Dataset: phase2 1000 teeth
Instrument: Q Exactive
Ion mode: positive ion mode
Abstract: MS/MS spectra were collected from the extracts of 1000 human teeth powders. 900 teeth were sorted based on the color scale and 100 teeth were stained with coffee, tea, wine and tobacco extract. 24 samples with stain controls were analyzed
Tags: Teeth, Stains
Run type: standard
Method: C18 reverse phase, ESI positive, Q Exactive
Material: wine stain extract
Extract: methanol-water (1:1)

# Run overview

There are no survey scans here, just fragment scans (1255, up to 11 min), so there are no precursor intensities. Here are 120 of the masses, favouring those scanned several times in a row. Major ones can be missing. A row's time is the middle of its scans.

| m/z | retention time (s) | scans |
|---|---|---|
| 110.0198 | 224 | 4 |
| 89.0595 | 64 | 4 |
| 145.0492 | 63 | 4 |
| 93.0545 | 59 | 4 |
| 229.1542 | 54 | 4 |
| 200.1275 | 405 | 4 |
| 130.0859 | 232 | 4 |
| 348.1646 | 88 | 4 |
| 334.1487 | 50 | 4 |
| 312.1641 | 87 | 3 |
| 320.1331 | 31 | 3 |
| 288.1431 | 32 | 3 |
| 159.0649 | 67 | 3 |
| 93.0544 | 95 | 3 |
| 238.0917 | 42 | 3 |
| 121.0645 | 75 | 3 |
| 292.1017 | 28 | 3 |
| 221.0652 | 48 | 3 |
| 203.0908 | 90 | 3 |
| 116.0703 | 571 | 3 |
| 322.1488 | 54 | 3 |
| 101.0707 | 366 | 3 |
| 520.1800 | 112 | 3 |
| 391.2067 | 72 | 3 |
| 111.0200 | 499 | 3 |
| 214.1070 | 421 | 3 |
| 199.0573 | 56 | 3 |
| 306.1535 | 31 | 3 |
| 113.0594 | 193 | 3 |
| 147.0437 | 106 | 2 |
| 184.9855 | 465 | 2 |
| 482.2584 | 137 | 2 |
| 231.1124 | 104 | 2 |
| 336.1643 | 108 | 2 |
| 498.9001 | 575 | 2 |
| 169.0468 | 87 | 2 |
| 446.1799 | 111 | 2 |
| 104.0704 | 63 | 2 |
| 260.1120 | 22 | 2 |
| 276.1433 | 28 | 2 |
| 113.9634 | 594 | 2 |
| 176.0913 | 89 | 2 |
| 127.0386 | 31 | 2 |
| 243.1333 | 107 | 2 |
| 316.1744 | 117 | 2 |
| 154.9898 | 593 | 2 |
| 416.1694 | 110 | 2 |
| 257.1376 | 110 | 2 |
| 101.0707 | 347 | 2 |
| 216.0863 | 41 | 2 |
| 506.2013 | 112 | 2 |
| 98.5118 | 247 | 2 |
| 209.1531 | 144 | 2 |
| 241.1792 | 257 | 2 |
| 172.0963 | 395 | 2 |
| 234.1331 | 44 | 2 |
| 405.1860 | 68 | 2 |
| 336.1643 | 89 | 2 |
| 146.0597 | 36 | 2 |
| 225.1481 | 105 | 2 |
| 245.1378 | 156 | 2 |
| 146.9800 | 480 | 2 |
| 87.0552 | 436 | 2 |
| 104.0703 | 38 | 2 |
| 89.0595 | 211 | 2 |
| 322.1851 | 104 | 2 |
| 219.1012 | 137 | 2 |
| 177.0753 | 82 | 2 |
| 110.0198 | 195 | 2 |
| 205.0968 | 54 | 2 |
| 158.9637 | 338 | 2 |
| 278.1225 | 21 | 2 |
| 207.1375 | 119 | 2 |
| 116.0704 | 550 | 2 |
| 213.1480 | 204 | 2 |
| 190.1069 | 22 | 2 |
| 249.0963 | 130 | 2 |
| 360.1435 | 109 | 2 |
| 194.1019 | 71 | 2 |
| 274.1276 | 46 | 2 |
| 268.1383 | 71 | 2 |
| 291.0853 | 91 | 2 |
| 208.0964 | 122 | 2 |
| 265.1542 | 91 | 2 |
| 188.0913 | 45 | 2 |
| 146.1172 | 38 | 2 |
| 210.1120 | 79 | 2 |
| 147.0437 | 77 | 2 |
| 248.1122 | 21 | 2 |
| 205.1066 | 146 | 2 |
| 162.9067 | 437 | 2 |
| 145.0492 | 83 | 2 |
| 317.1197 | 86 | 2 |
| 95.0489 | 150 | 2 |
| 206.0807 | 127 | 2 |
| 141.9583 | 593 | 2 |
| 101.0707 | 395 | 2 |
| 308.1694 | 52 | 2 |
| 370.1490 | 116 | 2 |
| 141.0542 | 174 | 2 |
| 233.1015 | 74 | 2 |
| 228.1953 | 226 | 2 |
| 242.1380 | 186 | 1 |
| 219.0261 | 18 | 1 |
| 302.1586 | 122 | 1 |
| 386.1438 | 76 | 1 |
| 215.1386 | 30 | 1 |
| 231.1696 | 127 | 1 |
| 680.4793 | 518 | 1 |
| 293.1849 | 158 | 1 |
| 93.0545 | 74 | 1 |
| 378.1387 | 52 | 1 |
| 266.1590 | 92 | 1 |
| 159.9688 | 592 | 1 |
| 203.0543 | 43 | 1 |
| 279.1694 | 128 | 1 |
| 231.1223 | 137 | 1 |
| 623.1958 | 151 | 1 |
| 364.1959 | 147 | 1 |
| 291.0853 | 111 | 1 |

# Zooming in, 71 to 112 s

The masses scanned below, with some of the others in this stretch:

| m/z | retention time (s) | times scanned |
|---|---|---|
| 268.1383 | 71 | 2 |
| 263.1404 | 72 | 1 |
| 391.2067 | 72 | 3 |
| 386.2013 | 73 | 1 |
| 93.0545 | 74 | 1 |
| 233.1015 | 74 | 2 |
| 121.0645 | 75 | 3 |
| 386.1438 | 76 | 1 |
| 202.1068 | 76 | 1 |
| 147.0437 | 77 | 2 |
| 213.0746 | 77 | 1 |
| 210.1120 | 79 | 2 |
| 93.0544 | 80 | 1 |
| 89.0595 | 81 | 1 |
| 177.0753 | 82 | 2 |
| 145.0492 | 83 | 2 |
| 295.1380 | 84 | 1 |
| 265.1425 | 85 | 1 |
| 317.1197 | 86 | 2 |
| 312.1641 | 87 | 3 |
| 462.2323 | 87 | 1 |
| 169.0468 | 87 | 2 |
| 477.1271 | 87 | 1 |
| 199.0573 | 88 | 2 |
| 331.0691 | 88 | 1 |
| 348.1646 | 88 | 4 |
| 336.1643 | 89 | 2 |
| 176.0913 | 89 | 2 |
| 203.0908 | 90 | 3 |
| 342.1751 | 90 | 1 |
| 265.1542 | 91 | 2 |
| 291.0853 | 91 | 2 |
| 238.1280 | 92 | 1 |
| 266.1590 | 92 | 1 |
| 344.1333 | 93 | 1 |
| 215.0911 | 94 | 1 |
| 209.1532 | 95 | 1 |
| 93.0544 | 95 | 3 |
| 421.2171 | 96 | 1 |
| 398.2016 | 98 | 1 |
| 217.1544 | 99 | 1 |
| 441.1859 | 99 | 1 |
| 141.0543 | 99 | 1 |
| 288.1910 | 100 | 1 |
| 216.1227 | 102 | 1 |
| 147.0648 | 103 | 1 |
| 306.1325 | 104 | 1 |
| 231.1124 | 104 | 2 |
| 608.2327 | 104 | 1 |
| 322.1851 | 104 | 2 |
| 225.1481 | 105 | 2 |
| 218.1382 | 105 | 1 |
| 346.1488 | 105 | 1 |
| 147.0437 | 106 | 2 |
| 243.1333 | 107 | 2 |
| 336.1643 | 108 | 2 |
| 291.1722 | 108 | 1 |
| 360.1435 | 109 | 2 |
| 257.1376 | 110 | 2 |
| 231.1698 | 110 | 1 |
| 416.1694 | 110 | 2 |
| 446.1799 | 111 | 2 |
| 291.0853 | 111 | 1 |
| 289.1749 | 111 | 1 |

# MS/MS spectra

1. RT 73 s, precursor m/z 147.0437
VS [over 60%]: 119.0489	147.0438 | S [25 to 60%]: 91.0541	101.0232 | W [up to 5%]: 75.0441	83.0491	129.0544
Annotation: Composition C9H7O2+; not identified further.
Fragment ions: 91.0541 = C7H7+ loss of C2O2; 119.0489 = C8H7O+ loss of CO; 147.0438 = C9H7O2+ precursor

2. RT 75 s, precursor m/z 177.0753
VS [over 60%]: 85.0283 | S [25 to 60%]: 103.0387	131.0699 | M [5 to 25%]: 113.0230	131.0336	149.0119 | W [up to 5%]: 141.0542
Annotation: Ion C7H13O5+, likely [M+H]+ of C7H12O5; structure open.
Fragment ions: 85.0283 = C4H5O2+ loss of C3H8O3; 103.0387 = C4H7O3+ loss of C3H6O2; 113.0230 = C5H5O3+; 131.0336 = C5H7O4+ loss of C2H6O; 131.0699 = C6H11O3+ loss of CH2O2

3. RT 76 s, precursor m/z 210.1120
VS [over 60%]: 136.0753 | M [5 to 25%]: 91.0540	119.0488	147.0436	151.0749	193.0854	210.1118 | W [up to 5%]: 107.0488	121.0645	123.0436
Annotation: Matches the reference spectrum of Tyrosine ethyl ester. Formula C11H15NO3, ion [M+H]+, structure CCOC(=O)C(N)Cc1ccc(O)cc1. Belongs to Organic acids and derivatives / Carboxylic acids and derivatives.
Fragment ions: 91.0540 = C7H7+ benzyl/tropylium; 107.0488 = C7H7O+ hydroxybenzyl; 119.0488 = C8H7O+ loss of C3H9NO2; 121.0645 = C8H9O+ loss of C3H7NO2; 123.0436 = C7H7O2+ loss of C4H9NO; 136.0753 = C8H10NO+ tyrosine immonium; 147.0436 = C9H7O2+; 151.0749 = C9H11O2+ loss of C2H5NO; 193.0854 = C11H13O3+ loss of NH3; 210.1118 = C11H16NO3+ precursor

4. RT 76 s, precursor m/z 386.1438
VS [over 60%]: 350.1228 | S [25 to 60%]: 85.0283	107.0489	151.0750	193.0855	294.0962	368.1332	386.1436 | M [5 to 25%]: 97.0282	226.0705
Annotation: Ion C17H24NO9+, likely [M+H]+ of C17H23NO9; structure open. Likely class: Carboxylic acids and derivatives.
Fragment ions: 85.0283 = C4H5O2+; 97.0282 = C5H5O2+; 107.0489 = C7H7O+; 151.0750 = C9H11O2+; 193.0855 = C11H13O3+ loss of C6H11NO6; 226.0705 = C10H12NO5+ loss of C7H12O4; 294.0962 = C14H16NO6+ loss of C3H8O3; 350.1228 = C17H20NO7+ loss of 2 H2O; 368.1332 = C17H22NO8+ loss of H2O; 386.1436 = C17H24NO9+ precursor
Chance of each structure for C17H23NO9 [M+H]+: CCOC(=O)C(Cc1ccc(O)cc1)NC(=O)C1OC(O)C(O)C(O)C1O (in silico) 20%; none of these 80%

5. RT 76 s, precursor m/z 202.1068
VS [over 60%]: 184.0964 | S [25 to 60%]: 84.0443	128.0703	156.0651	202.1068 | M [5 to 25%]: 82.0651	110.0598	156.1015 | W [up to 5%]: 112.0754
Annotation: Composition C9H16NO4+; not identified further. Likely class: Carboxylic acids and derivatives.
Fragment ions: 82.0651 = C5H8N+ loss of C4H8O4; 84.0443 = C4H6NO+ loss of C5H10O3; 110.0598 = C6H8NO+ loss of C3H8O3; 128.0703 = C6H10NO2+ loss of C3H6O2; 156.0651 = C7H10NO3+ loss of C2H6O; 156.1015 = C8H14NO2+ loss of CH2O2; 184.0964 = C9H14NO3+ loss of H2O; 202.1068 = C9H16NO4+ precursor

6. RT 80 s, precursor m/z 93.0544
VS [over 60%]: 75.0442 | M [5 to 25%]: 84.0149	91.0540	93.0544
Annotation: [M+H]+ of C3H8O3; best candidate, uncertain: Glycerol, OCC(O)CO. Likely class: Organooxygen compounds.
Fragment ions: 75.0442 = C3H7O2+ loss of H2O; 93.0544 = C3H9O3+ precursor
Chance of each structure for C3H8O3 [M+H]+: Glycerol, OCC(O)CO 70%; none of these 30%

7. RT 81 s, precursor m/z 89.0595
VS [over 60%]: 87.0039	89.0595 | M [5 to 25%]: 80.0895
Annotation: Composition C4H9O2+; not identified further. This scan alone may not settle the call.

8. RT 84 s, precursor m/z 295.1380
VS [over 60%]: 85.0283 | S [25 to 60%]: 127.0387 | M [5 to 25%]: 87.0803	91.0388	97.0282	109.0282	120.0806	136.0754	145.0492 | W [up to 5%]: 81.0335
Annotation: Ion C12H23O8+, likely [M+H]+ of C12H22O8; structure open.
Fragment ions: 81.0335 = C5H5O+; 85.0283 = C4H5O2+; 87.0803 = C5H11O+; 91.0388 = C3H7O3+; 97.0282 = C5H5O2+; 109.0282 = C6H5O2+; 127.0387 = C6H7O3+; 145.0492 = C6H9O4+ loss of C6H14O4

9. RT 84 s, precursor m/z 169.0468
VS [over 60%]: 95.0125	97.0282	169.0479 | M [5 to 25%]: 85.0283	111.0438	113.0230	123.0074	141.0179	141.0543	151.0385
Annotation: Ion C6H10NaO4+, likely [M+Na]+ of C6H10O4; structure open.
Fragment ions: 85.0283 = C4H5O2+ loss of C2H5NaO2; 95.0125 = C5H3O2+; 97.0282 = C5H5O2+; 111.0438 = C6H7O2+; 113.0230 = C5H5O3+; 169.0479 = C6H10NaO4+ precursor
Chance of each structure for C6H10O4 [M+Na]+: Isosorbide, OC1COC2C(O)COC12 15%; adipic acid, O=C(O)CCCCC(=O)O 8%; 5-(hydroxymethyl)-4-methoxyoxolan-2-one, COC1CC(=O)OC1CO 4%; Monomethyl glutaric acid, COC(=O)CCCC(=O)O 3%; none of these 70%

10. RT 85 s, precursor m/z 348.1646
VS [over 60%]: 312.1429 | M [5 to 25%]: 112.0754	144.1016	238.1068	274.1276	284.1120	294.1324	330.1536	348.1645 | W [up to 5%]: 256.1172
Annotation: Composition C15H26NO8+; not identified further.
Fragment ions: 112.0754 = C6H10NO+; 144.1016 = C7H14NO2+; 238.1068 = C12H16NO4+; 274.1276 = C12H20NO6+ loss of C3H6O2; 284.1120 = C13H18NO6+; 294.1324 = C15H20NO5+ loss of 3 H2O; 312.1429 = C15H22NO6+ loss of 2 H2O; 330.1536 = C15H24NO7+ loss of H2O; 348.1645 = C15H26NO8+ precursor

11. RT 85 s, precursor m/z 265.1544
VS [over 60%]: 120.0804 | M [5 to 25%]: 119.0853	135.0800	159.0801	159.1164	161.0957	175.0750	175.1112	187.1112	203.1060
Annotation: Ion C14H21N2O3+, likely [M+H]+ of C14H20N2O3; structure open.
Fragment ions: 119.0853 = C9H11+ loss of C5H10N2O3; 120.0804 = C8H10N+ loss of C6H11NO3; 135.0800 = C9H11O+ loss of C5H10N2O2; 159.0801 = C11H11O+ loss of C3H10N2O2; 159.1164 = C12H15+ loss of C2H6N2O3; 161.0957 = C11H13O+ loss of C3H8N2O2; 175.0750 = C11H11O2+ loss of C3H10N2O; 175.1112 = C12H15O+ loss of C2H6N2O2; 187.1112 = C13H15O+ loss of CH6N2O2; 203.1060 = C13H15O2+ loss of CH6N2O

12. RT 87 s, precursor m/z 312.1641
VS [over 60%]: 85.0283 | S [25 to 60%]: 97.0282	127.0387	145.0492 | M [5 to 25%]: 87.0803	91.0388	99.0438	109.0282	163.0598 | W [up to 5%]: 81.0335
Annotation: Appears at about the same time as scan 8, and the two masses fit one molecule, C12H22O8, as [M+H]+ there and [M+NH4]+ here. The ion is then C12H26NO8+.
Fragment ions: 81.0335 = C5H5O+; 85.0283 = C4H5O2+; 87.0803 = C5H11O+; 91.0388 = C3H7O3+; 97.0282 = C5H5O2+; 99.0438 = C5H7O2+; 109.0282 = C6H5O2+; 127.0387 = C6H7O3+; 145.0492 = C6H9O4+; 163.0598 = C6H11O5+ loss of C6H15NO3

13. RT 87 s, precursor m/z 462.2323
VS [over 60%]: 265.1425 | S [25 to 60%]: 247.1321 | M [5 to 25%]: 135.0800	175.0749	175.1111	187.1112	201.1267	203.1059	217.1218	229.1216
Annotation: Ion C21H36NO10+, likely [M+NH4]+ of C21H32O10; structure open. Likely class: Prenol lipids.
Fragment ions: 135.0800 = C9H11O+; 175.0749 = C11H11O2+; 175.1111 = C12H15O+; 187.1112 = C13H15O+; 201.1267 = C14H17O+; 203.1059 = C13H15O2+; 217.1218 = C14H17O2+; 229.1216 = C15H17O2+; 247.1321 = C15H19O3+; 265.1425 = C15H21O4+ loss of C6H15NO6
Chance of each structure for C21H32O10 [M+NH4]+: dihydrophaseic acid 4-O-glucoside, CC(C=CC1(O)C2(C)COC1(C)CC(OC1OC(CO)C(O)C(O)C1O)C2)=CC(=O)O 27%; CC1C2(OC3OC(CO)C(O)C(O)C3O)CC34CC(=O)OC3(CC(O)C4C)C1(C)CO2 5%; none of these 68%

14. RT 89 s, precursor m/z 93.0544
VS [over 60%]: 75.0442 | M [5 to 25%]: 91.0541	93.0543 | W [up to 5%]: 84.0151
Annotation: [M+H]+ of C3H8O3; best candidate, uncertain: Glycerol, OCC(O)CO. Likely class: Organooxygen compounds.
Fragment ions: 75.0442 = C3H7O2+ loss of H2O; 93.0543 = C3H9O3+ precursor
Chance of each structure for C3H8O3 [M+H]+: Glycerol, OCC(O)CO 70%; none of these 30%

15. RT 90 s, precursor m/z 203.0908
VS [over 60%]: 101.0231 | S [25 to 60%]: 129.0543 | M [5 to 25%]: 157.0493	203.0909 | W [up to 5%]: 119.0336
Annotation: Composition C9H15O5+; not identified further.
Fragment ions: 101.0231 = C4H5O3+ loss of C5H10O2; 129.0543 = C6H9O3+ loss of C3H6O2; 157.0493 = C7H9O4+ loss of C2H6O; 203.0909 = C9H15O5+ precursor

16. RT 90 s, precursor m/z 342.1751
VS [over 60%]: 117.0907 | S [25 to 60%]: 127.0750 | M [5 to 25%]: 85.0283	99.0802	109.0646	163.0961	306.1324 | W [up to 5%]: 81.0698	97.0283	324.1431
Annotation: Ion C13H28NO9+, likely [M+NH4]+ of C13H24O9; structure open. Likely class: Fatty Acyls.
Fragment ions: 81.0698 = C6H9+; 85.0283 = C4H5O2+; 99.0802 = C6H11O+; 109.0646 = C7H9O+; 117.0907 = C6H13O2+; 127.0750 = C7H11O2+; 163.0961 = C7H15O4+ loss of C6H13NO5

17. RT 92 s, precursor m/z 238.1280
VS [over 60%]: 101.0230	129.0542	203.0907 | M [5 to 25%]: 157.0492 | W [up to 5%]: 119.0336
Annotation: Composition C9H20NO6+; not identified further.
Fragment ions: 101.0230 = C4H5O3+; 129.0542 = C6H9O3+; 157.0492 = C7H9O4+; 203.0907 = C9H15O5+ loss of H2O + NH3

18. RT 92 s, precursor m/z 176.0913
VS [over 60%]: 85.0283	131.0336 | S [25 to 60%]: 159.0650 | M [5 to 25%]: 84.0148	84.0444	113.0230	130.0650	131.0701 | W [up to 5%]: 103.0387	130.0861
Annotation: Composition C7H14NO4+; not identified further.
Fragment ions: 85.0283 = C4H5O2+ loss of C3H9NO2; 103.0387 = C4H7O3+ loss of C3H7NO; 113.0230 = C5H5O3+; 131.0336 = C5H7O4+ loss of C2H7N; 131.0701 = C6H11O3+ loss of CH3NO; 159.0650 = C7H11O4+ loss of NH3
Chance of each structure for C7H10O4 [M+NH4]+: ethyl 5-oxooxolane-2-carboxylate, CCOC(=O)C1CCC(=O)O1 16%; none of these 84%

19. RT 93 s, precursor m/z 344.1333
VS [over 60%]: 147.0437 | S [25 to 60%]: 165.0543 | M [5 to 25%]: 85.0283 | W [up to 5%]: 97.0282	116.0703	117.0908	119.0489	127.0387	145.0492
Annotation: Ion C15H22NO8+, likely [M+NH4]+ of C15H18O8; structure open. Likely class: Organooxygen compounds.
Fragment ions: 85.0283 = C4H5O2+; 147.0437 = C9H7O2+ loss of C6H15NO6; 165.0543 = C9H9O3+ loss of C6H13NO5

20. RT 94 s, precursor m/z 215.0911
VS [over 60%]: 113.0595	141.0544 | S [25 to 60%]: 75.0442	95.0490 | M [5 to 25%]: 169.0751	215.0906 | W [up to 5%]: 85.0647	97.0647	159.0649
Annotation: Ion C10H15O5+, likely [M+H]+ of C10H14O5; structure open.
Fragment ions: 75.0442 = C3H7O2+ loss of C7H8O3; 95.0490 = C6H7O+ loss of C4H8O4; 113.0595 = C6H9O2+ loss of C4H6O3; 141.0544 = C7H9O3+ loss of C3H6O2; 215.0906 = C10H15O5+ precursor

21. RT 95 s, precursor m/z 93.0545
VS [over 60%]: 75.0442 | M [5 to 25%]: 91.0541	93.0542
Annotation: [M+H]+ of C3H8O3; best candidate, uncertain: Glycerol, OCC(O)CO. Likely class: Organooxygen compounds.
Fragment ions: 75.0442 = C3H7O2+ loss of H2O; 93.0542 = C3H9O3+ precursor
Chance of each structure for C3H8O3 [M+H]+: Glycerol, OCC(O)CO 70%; none of these 30%

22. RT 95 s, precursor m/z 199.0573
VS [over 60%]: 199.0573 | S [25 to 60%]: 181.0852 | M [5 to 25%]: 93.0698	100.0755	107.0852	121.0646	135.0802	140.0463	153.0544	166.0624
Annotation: Composition C7H12NaO5+; not identified further. This ion alone may not settle the call.

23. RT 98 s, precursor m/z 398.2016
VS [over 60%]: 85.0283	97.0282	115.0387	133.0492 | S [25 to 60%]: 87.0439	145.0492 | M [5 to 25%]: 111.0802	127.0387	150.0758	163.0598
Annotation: Tentatively C=C(C)CCOC1OC(COC2OCC(O)C(O)C2O)C(O)C(O)C1O or a related isomer (C16H28O10, [M+NH4]+). Likely class: Fatty Acyls.
Fragment ions: 85.0283 = C4H5O2+; 87.0439 = C4H7O2+; 97.0282 = C5H5O2+; 111.0802 = C7H11O+; 115.0387 = C5H7O3+; 127.0387 = C6H7O3+; 133.0492 = C5H9O4+; 145.0492 = C6H9O4+; 150.0758 = C5H12NO4+; 163.0598 = C6H11O5+
Chance of each structure for C16H28O10 [M+NH4]+: C=C(C)CCOC1OC(COC2OCC(O)C(O)C2O)C(O)C(O)C1O 8%; C=C(C)CCOC1OC(COC2OC(CO)C(O)C2O)C(O)C(O)C1O 5%; CCC=CCOC1OC(COC2OCC(O)C(O)C2O)C(O)C(O)C1O 5%; none of these 82%

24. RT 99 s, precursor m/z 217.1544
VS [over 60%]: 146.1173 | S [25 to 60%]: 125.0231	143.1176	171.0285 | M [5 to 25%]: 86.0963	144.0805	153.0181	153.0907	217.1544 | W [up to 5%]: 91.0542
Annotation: Ion C10H21N2O3+, likely [M+H]+ of C10H20N2O3; structure open. Likely class: Carboxylic acids and derivatives. This scan alone may not settle the call.
Fragment ions: 86.0963 = C5H12N+ loss of C5H9NO3; 91.0542 = C7H7+; 143.1176 = C7H15N2O+ loss of C3H6O2; 146.1173 = C7H16NO2+ loss of C3H5NO; 153.0907 = C9H13O2+; 217.1544 = C10H21N2O3+ precursor
Chance of each structure for C10H20N2O3 [M+H]+: 2-amino-5-oxo-5-(pentylamino)pentanoic acid, CCCCCNC(=O)CCC(N)C(=O)O 15%; 2-amino-5-(2-methylbutylamino)-5-oxopentanoic acid, CCC(C)CNC(=O)CCC(N)C(=O)O (in silico) 5%; CC(C)CCNC(=O)CCC(N)C(=O)O (in silico) 4%; none of these 76%

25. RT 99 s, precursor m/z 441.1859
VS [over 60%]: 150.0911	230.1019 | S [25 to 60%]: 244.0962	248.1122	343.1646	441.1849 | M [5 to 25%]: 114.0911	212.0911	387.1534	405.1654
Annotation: Ion C20H29N2O9+, likely [M+H]+ of C20H28N2O9; structure open. Likely class: Carboxylic acids and derivatives.
Fragment ions: 114.0911 = C6H12NO+; 150.0911 = C9H12NO+; 212.0911 = C10H14NO4+; 230.1019 = C10H16NO5+; 244.0962 = C14H14NO3+ loss of C6H15NO6; 248.1122 = C10H18NO6+ loss of C10H11NO3; 343.1646 = C19H23N2O4+; 387.1534 = C20H23N2O6+ loss of 3 H2O; 405.1654 = C20H25N2O7+ loss of 2 H2O; 441.1849 = C20H29N2O9+ precursor

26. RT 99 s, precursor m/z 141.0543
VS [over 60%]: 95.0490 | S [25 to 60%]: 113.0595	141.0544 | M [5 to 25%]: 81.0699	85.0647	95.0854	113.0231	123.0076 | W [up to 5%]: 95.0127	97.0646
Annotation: Composition C7H9O3+; not identified further.
Fragment ions: 85.0647 = C5H9O+ loss of C2O2; 95.0127 = C5H3O2+ loss of C2H6O; 95.0490 = C6H7O+ loss of CH2O2; 113.0231 = C5H5O3+ loss of C2H4; 113.0595 = C6H9O2+ loss of CO; 141.0544 = C7H9O3+ precursor

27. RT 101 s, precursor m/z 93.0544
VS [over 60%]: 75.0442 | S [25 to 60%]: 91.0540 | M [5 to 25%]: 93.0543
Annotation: [M+H]+ of C3H8O3; best candidate, uncertain: Glycerol, OCC(O)CO. Likely class: Organooxygen compounds.
Fragment ions: 75.0442 = C3H7O2+ loss of H2O; 93.0543 = C3H9O3+ precursor
Chance of each structure for C3H8O3 [M+H]+: Glycerol, OCC(O)CO 70%; none of these 30%

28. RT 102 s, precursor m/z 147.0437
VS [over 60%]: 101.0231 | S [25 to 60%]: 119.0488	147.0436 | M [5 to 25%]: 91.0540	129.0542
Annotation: Composition C9H7O2+; not identified further.

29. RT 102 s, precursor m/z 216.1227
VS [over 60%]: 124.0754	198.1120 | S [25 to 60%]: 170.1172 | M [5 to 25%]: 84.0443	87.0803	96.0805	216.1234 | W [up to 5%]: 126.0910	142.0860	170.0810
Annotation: Ion C10H18NO4+, likely [M+H]+ of C10H17NO4; structure open. Likely class: Carboxylic acids and derivatives.
Fragment ions: 84.0443 = C4H6NO+ loss of C6H12O3; 87.0803 = C5H11O+ loss of C5H7NO3; 96.0805 = C6H10N+ loss of C4H8O4; 124.0754 = C7H10NO+ loss of C3H8O3; 170.0810 = C8H12NO3+ loss of C2H6O; 170.1172 = C9H16NO2+ loss of CH2O2; 198.1120 = C10H16NO3+ loss of H2O; 216.1234 = C10H18NO4+ precursor

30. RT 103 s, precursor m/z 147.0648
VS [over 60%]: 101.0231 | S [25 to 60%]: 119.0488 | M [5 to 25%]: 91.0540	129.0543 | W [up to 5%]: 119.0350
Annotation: Ion C6H11O4+, likely [M+H]+ of C6H10O4; structure open.
Fragment ions: 101.0231 = C4H5O3+ loss of C2H6O; 129.0543 = C6H9O3+ loss of H2O
Chance of each structure for C6H10O4 [M+H]+: 4-Ethoxy-4-oxobutanoic acid, CCOC(=O)CCC(=O)O 41%; ethyl 4-hydroxy-3-oxobutanoate, CCOC(=O)CC(=O)CO 3%; none of these 56%

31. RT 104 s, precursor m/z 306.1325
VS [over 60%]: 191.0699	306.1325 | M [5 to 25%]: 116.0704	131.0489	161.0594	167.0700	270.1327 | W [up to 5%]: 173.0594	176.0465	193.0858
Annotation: Composition C16H20NO5+; not identified further. Likely class: Carboxylic acids and derivatives.
Fragment ions: 116.0704 = C5H10NO2+ loss of C11H10O3; 131.0489 = C9H7O+ loss of C7H13NO4; 161.0594 = C10H9O2+ loss of C6H11NO3; 167.0700 = C9H11O3+ loss of C7H9NO2; 173.0594 = C11H9O2+ loss of C5H11NO3; 191.0699 = C11H11O3+ loss of C5H9NO2; 193.0858 = C11H13O3+ loss of C5H7NO2; 306.1325 = C16H20NO5+ precursor

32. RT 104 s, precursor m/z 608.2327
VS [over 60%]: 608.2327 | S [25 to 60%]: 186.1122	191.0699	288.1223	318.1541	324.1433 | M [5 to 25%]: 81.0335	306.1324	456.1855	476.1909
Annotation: Composition C29H38NO13+; not identified further.
Fragment ions: 81.0335 = C5H5O+; 186.1122 = C9H16NO3+; 191.0699 = C11H11O3+; 288.1223 = C16H18NO4+; 306.1324 = C16H20NO5+; 318.1541 = C14H24NO7+; 324.1433 = C16H22NO6+; 456.1855 = C21H30NO10+ loss of C8H8O3; 476.1909 = C24H30NO9+ loss of C5H8O4; 608.2327 = C29H38NO13+ precursor

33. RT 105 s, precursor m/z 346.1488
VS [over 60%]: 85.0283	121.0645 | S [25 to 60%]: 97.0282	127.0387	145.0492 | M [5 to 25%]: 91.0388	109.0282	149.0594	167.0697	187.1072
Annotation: Composition C15H24NO8+; not identified further.
Fragment ions: 85.0283 = C4H5O2+; 91.0388 = C3H7O3+; 97.0282 = C5H5O2+; 109.0282 = C6H5O2+; 121.0645 = C8H9O+; 127.0387 = C6H7O3+; 145.0492 = C6H9O4+; 149.0594 = C9H9O2+ loss of C6H15NO6; 167.0697 = C9H11O3+ loss of C6H13NO5

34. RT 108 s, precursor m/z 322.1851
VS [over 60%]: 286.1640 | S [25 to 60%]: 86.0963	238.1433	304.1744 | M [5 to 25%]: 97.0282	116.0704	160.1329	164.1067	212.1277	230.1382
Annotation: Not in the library, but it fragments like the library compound (CC(C)CC(NC(C=O)C(O)C(O)C(O)CO)C(=O)O) offset by +28.0313 = +C2H4. Likely C14H27NO7, observed as [M+H]+. The formula is firmer than the structure.
Fragment ions: 86.0963 = C5H12N+; 97.0282 = C5H5O2+; 160.1329 = C8H18NO2+ loss of C6H10O5; 164.1067 = C10H14NO+; 212.1277 = C11H18NO3+; 230.1382 = C11H20NO4+ loss of C3H8O3; 238.1433 = C13H20NO3+; 286.1640 = C14H24NO5+ loss of 2 H2O; 304.1744 = C14H26NO6+ loss of H2O

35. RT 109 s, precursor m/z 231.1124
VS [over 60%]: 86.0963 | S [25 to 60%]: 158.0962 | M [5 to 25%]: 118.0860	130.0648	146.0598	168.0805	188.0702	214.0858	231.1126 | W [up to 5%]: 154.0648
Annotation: [M+H]+ of C13H14N2O2, probably Tetrahydroharman-3-carboxylic acid, CC1NC(C(=O)O)Cc2c1[nH]c1ccccc21.

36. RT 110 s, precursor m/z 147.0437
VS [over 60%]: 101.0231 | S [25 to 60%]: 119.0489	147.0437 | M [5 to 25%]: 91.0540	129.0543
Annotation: Composition C9H7O2+; not identified further. Some main peaks are unassigned, so the spectrum may be mixed.

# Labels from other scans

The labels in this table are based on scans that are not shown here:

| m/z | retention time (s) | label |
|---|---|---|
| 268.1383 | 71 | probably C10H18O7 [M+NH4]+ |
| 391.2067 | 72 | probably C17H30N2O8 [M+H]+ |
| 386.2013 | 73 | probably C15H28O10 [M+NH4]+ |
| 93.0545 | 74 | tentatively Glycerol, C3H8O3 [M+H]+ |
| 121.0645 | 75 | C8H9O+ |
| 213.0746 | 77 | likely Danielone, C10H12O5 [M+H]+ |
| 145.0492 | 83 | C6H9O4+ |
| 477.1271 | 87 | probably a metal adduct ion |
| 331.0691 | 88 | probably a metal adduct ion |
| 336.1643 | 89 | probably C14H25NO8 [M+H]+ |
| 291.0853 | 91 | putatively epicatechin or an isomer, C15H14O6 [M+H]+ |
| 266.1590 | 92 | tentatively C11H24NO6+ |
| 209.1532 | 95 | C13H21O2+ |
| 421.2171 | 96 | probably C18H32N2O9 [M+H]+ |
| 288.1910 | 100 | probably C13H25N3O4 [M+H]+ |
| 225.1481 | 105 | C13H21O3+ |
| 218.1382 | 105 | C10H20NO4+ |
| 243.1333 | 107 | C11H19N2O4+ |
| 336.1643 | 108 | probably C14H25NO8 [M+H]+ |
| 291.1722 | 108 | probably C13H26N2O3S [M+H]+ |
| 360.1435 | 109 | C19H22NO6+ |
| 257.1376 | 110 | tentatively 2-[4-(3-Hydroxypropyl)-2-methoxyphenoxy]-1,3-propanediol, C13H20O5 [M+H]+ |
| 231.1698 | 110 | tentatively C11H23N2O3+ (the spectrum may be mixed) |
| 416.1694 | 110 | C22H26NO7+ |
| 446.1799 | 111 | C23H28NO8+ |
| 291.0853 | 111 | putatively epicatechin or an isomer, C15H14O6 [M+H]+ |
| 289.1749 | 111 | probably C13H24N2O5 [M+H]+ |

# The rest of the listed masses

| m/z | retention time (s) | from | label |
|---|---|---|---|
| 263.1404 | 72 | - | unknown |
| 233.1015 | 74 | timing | probably [M+H-H2O]+ of the molecule that gives 268.1383 (C10H18O7) |
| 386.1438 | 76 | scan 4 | probably C17H23NO9 [M+H]+ |
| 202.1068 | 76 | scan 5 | C9H16NO4+ |
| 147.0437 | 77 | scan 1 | C9H7O2+ |
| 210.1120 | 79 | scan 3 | putatively Tyrosine ethyl ester, C11H15NO3 [M+H]+ |
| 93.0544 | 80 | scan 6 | tentatively Glycerol, C3H8O3 [M+H]+ |
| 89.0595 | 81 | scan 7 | probably C4H9O2+ |
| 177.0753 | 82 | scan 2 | probably C7H12O5 [M+H]+ |
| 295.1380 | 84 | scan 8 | probably C12H22O8 [M+H]+ |
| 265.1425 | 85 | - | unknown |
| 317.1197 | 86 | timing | probably [M+Na]+ of the molecule that gives 295.1380 (C12H22O8) |
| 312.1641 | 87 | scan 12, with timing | probably [M+NH4]+ of the molecule that gives 295.1380 (C12H22O8) |
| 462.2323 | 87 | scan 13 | probably C21H32O10 [M+NH4]+ |
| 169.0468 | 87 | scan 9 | probably C6H10O4 [M+Na]+ |
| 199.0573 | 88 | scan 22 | probably C7H12NaO5+ |
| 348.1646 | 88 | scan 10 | C15H26NO8+ |
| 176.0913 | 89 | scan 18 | C7H14NO4+ |
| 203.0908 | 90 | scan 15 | C9H15O5+ |
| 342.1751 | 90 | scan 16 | probably C13H24O9 [M+NH4]+ |
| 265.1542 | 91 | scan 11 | probably C14H20N2O3 [M+H]+ |
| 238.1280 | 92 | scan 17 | C9H20NO6+ |
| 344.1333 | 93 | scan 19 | probably C15H18O8 [M+NH4]+ |
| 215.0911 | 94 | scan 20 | probably C10H14O5 [M+H]+ |
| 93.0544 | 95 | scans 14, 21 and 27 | tentatively Glycerol, C3H8O3 [M+H]+ |
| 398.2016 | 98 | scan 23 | tentatively C=C(C)CCOC1OC(COC2OCC(O)C(O)C2O)C(O)C(O)C1O or an isomer, C16H28O10 [M+NH4]+ |
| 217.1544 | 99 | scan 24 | probably C10H20N2O3 [M+H]+ |
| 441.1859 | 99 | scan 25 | probably C20H28N2O9 [M+H]+ |
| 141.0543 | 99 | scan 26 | C7H9O3+ |
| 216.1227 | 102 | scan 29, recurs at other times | probably C10H17NO4 [M+H]+ (perhaps background, or a peak's tail) |
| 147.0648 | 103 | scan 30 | probably C6H10O4 [M+H]+ |
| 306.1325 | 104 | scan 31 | C16H20NO5+ |
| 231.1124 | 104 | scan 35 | likely Tetrahydroharman-3-carboxylic acid, C13H14N2O2 [M+H]+ |
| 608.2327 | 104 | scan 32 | C29H38NO13+ |
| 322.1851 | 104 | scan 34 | probably C14H27NO7 [M+H]+ |
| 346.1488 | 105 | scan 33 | C15H24NO8+ |
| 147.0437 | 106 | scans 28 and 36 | probably C9H7O2+ |

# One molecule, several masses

- At 71 s, 2 masses probably come from one molecule, C10H18O7: 268.1383 [M+NH4]+ and 233.1015 [M+H-H2O]+.
- At 84 s, 3 masses probably come from one molecule, C12H22O8: 295.1380 [M+H]+, 317.1197 [M+Na]+ and 312.1641 [M+NH4]+.